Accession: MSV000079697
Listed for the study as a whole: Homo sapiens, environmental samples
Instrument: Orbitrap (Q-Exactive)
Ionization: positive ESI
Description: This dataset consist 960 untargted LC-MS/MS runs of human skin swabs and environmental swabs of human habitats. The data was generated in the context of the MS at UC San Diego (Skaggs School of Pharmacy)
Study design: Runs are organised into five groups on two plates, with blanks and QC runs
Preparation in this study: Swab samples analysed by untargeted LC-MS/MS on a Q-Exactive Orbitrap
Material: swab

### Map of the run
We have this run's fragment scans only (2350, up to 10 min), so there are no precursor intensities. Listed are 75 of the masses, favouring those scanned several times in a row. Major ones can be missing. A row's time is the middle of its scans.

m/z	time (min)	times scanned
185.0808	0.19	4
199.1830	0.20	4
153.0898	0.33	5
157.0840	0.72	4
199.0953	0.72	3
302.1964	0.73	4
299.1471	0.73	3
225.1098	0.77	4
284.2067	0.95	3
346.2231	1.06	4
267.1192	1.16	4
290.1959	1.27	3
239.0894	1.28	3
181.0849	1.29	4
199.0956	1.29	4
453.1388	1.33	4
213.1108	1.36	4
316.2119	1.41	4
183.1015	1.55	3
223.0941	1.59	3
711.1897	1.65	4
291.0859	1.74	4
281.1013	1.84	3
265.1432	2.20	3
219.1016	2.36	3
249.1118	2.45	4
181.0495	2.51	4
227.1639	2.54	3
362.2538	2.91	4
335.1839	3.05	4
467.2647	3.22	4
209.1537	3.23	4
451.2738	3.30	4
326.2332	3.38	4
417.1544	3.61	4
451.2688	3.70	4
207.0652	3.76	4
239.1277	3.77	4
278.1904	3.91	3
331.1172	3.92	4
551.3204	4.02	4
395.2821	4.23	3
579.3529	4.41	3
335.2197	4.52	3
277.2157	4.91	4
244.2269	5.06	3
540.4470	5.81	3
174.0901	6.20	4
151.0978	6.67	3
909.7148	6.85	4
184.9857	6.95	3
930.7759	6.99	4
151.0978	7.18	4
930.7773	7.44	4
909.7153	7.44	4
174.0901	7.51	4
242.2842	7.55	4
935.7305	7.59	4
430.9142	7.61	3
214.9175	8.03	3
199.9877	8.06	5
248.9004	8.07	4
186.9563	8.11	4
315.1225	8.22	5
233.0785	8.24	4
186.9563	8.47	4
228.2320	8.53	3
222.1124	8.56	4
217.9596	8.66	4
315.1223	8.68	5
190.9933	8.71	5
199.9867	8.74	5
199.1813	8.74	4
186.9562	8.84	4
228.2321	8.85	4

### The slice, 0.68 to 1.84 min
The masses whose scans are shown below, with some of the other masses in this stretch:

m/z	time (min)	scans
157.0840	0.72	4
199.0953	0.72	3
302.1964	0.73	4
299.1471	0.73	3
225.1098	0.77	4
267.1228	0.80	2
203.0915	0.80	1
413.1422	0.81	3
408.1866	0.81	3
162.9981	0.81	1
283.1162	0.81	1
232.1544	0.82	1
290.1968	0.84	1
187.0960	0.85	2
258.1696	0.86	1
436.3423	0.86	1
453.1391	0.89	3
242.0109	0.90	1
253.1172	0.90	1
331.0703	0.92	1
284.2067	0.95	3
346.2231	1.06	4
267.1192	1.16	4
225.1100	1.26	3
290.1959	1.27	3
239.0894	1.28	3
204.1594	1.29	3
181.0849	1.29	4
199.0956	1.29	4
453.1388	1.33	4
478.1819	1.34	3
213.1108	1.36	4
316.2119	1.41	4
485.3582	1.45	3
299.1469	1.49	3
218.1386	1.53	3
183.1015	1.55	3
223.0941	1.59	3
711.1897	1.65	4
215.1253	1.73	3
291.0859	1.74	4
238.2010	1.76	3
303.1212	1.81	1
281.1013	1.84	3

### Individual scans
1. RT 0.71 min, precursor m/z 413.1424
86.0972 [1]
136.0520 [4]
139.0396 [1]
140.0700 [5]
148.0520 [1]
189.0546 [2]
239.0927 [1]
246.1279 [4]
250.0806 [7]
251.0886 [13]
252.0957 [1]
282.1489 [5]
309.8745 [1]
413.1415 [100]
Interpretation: C17H26NaO10+; most likely C17H26O10 as [M+Na]+. No structure assigned.

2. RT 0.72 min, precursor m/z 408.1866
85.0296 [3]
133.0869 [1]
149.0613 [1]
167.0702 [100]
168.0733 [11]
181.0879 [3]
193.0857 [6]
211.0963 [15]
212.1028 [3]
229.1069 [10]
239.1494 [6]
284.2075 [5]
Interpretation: Appears at about the same time as scan 1, and the two masses fit one molecule, C17H26O10, as [M+Na]+ there and [M+NH4]+ here. [M+NH4]+ of C17H26O10; a weak lead is COc1cc(CC(O)CO)cc(OC)c1OC1OC(CO)C(O)C(O)C1O or something close to it. Confidence 0.53.

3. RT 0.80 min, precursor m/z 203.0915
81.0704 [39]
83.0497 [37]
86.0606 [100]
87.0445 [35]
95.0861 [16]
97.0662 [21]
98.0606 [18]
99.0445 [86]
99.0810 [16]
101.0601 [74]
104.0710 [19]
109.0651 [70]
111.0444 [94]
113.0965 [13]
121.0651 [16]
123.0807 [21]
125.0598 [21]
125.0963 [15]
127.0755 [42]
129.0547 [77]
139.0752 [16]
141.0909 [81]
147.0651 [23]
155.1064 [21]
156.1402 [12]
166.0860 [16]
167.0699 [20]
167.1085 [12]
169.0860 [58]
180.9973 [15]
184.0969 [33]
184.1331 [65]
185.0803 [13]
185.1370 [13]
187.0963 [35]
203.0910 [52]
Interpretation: Composition C9H15O5+; not identified further. This scan alone may not settle the call. Confidence 0.95.

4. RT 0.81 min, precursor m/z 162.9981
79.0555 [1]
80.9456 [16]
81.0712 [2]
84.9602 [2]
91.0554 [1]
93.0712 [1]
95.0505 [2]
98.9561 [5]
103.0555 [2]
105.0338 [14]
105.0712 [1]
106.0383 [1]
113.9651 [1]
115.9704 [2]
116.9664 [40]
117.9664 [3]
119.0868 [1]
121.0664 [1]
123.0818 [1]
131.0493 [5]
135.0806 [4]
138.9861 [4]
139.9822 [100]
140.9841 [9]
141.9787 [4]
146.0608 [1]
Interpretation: Likely inorganic or metal-containing ion. Confidence 0.80.

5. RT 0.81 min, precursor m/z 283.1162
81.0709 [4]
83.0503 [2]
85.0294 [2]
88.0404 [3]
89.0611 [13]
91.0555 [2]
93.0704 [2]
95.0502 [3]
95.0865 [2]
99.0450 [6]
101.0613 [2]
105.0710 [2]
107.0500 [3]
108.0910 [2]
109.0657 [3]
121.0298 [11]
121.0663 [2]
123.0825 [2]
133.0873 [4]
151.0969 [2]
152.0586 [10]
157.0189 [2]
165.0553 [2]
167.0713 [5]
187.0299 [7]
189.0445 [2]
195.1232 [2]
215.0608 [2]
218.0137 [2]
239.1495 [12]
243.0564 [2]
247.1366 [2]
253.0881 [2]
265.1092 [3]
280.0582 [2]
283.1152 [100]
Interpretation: Small ions: 151.0969 C6H15O4+, 93.0704 C7H9+.

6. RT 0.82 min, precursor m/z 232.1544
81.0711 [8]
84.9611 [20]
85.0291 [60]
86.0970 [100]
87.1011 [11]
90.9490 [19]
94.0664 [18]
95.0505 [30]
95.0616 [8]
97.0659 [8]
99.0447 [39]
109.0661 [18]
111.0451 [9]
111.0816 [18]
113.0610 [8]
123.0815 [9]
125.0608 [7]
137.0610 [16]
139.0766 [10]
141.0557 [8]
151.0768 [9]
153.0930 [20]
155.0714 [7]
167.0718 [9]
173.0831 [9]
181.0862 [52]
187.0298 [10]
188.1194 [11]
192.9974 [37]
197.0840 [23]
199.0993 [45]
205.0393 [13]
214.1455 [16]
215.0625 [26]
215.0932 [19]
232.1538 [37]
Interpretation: Composition C11H22NO4+; not identified further.

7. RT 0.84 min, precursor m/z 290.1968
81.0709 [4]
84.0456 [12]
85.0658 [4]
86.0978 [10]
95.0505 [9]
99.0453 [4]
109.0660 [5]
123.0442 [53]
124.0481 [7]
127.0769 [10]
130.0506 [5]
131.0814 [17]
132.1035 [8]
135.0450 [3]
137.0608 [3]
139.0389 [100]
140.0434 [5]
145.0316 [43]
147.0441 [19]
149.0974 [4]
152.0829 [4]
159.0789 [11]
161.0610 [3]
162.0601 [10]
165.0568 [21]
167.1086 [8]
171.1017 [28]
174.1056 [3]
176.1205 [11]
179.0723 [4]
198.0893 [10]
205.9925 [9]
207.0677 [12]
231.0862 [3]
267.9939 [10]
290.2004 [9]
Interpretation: Small ions: 171.1017 C9H15O3+.

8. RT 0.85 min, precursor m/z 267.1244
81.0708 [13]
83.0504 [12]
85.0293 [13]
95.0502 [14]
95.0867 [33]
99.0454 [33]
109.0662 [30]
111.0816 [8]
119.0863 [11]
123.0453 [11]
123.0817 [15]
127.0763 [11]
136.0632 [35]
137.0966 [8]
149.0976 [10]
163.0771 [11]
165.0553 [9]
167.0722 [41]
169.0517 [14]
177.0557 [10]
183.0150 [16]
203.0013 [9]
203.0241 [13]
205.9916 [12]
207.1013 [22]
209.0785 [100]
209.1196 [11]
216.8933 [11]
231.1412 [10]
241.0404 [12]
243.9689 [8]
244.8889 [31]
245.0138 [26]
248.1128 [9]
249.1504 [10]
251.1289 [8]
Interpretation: Small ions: 137.0966 C9H13O+, 119.0863 C9H11+.

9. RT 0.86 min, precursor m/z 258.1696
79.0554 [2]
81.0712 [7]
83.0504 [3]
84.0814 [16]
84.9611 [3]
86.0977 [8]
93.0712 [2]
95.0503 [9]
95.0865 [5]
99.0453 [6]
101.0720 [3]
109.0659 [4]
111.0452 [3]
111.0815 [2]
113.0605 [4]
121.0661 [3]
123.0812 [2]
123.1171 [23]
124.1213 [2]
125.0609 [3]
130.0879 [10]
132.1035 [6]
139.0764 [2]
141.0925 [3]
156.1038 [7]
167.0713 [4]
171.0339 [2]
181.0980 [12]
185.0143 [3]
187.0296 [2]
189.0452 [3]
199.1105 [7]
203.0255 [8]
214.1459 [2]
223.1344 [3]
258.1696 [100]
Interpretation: Tentative composition C13H24NO4+. This scan alone may not settle the call.

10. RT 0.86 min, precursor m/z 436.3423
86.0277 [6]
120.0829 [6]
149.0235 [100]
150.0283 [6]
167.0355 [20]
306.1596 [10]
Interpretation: Tentative composition C26H46NO4+. This scan alone may not settle the call. Confidence 0.86.

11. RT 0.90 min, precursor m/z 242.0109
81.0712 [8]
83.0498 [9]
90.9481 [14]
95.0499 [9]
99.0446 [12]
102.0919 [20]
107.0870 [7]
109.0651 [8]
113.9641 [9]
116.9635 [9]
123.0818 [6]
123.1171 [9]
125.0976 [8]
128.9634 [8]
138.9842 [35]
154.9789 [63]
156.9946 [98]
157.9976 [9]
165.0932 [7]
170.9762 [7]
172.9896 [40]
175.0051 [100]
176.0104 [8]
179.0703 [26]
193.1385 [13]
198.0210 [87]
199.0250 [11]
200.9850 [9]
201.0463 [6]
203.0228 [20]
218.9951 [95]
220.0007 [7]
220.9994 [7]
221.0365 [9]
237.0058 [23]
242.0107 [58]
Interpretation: Likely iron adduct ion: FeC8H12NO4+. Confidence 0.91.

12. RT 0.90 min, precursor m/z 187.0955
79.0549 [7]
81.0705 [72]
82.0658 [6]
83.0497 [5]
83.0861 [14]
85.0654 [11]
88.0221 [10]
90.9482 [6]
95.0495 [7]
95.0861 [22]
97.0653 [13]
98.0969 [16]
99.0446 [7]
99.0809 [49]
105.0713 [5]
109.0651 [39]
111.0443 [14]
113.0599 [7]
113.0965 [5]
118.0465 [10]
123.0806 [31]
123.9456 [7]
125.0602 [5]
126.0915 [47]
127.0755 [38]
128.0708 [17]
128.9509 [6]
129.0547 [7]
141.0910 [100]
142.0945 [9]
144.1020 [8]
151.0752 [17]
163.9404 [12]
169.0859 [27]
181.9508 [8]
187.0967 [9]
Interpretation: Precursor loses H2O to 169.0859, 2 H2O to 151.0752, CH2O2 to 141.0910, C2H4O2 to 127.0755. Small ions: 141.0910 C8H13O2+, 126.0915 C7H12NO+, 109.0651 C7H9O+, 99.0809 C6H11O+, 81.0705 C6H9+.

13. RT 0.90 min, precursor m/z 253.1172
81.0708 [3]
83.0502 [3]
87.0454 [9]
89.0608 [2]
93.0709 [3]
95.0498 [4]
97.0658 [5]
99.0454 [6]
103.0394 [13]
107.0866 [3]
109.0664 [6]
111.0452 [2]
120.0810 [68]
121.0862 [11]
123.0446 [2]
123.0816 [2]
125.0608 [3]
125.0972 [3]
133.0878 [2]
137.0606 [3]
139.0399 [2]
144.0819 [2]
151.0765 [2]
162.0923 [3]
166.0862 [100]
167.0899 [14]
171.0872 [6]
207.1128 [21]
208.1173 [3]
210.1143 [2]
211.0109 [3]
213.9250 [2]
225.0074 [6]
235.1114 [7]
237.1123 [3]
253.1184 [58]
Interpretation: C12H17N2O4+; most likely C12H16N2O4 as [M+H]+. No structure assigned. Confidence 0.84. Likely class: Carboxylic acids and derivatives. This scan alone may not settle the call.

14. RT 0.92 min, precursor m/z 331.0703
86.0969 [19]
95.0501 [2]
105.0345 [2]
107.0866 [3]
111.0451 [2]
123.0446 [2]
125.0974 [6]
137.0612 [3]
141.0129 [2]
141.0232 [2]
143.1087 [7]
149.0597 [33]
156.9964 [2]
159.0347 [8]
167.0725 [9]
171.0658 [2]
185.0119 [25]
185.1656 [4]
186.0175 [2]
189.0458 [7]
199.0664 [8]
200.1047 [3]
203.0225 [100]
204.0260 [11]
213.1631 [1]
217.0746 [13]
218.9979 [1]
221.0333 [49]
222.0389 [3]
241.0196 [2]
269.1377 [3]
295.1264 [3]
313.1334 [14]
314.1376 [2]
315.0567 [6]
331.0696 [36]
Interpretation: Precursor loses C6H10O4 to 185.0119. Small ions: 86.0969 C5H12N+.

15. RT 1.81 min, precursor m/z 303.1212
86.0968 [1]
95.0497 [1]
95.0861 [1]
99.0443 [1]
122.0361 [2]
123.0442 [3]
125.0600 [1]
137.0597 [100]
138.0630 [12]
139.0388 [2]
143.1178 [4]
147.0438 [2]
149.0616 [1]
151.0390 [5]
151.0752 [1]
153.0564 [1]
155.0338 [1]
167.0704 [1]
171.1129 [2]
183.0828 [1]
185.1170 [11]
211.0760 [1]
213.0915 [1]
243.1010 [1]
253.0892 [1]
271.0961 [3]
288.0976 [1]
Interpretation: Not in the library, but it fragments like 5-[6-(3-hydroxy-4-methoxyphenyl)-1,3,3a,4,6,6a-hexahydrofuro[3,4-c]furan-3-yl]-2-methoxyphenol (COc1ccc(C2OCC3C(c4ccc(OC)c(O)c4)OCC23)cc1O) offset by -56.0262 = -C3H4O. Formula C17H18O5, [M+H]+. The link is tentative.

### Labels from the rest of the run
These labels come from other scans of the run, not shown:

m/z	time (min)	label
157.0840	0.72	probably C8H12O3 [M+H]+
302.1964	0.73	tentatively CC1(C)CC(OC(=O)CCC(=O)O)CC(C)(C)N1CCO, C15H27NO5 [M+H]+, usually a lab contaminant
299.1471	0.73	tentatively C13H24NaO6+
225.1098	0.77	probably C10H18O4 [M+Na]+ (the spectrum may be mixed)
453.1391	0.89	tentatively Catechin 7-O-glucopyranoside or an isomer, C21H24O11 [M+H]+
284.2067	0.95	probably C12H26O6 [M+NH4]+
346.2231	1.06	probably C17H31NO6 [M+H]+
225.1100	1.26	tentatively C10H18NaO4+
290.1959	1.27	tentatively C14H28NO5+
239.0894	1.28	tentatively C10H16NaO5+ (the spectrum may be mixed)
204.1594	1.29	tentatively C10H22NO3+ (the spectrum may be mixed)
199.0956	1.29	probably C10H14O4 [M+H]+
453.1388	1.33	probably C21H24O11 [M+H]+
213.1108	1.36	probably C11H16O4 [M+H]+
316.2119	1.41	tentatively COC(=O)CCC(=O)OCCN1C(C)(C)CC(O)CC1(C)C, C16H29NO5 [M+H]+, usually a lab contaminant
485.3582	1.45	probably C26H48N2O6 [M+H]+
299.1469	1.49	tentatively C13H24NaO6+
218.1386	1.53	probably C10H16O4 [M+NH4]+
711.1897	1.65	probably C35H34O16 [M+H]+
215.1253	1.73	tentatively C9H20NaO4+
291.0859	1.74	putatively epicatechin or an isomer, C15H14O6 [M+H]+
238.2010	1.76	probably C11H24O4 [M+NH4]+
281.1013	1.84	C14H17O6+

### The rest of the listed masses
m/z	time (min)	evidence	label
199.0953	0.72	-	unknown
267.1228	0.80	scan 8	unknown
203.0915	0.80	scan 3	probably C9H15O5+
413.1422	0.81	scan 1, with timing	probably [M+Na]+ of the molecule that gives 408.1866 (tentatively COc1cc(CC(O)CO)cc(OC)c1OC1OC(CO)C(O)C(O)C1O or an isomer)
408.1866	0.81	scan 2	tentatively COc1cc(CC(O)CO)cc(OC)c1OC1OC(CO)C(O)C(O)C1O or an isomer, C17H26O10 [M+NH4]+
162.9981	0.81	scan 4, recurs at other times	probably an inorganic or metal-containing ion (perhaps background, or a peak's tail)
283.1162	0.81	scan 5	unknown
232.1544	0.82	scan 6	probably C11H22NO4+
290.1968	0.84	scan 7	unknown
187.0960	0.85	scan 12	unknown
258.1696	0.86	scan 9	tentatively C13H24NO4+
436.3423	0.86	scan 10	tentatively C26H46NO4+
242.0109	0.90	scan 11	probably an iron adduct ion
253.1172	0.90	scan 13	probably C12H16N2O4 [M+H]+
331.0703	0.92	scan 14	unknown
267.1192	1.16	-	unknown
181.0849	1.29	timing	probably [M+H-H2O]+ of the molecule that gives 199.0956 (C10H14O4)
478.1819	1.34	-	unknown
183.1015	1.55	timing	probably [M+H-H2O]+ of the molecule that gives 218.1386 (C10H16O4)
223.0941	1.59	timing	probably [M+Na]+ of the molecule that gives 218.1386 (C10H16O4)
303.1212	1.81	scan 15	probably C17H18O5 [M+H]+

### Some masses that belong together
- At 0.81 min, 2 masses probably come from one molecule, tentatively COc1cc(CC(O)CO)cc(OC)c1OC1OC(CO)C(O)C(O)C1O or an isomer (C17H26O10): 408.1866 [M+NH4]+ and 413.1422 [M+Na]+.
- At 1.29 min, 2 masses probably come from one molecule, C10H14O4: 199.0956 [M+H]+ and 181.0849 [M+H-H2O]+.
- At 1.53 min, 3 masses probably come from one molecule, C10H16O4: 218.1386 [M+NH4]+, 223.0941 [M+Na]+ and 183.1015 [M+H-H2O]+.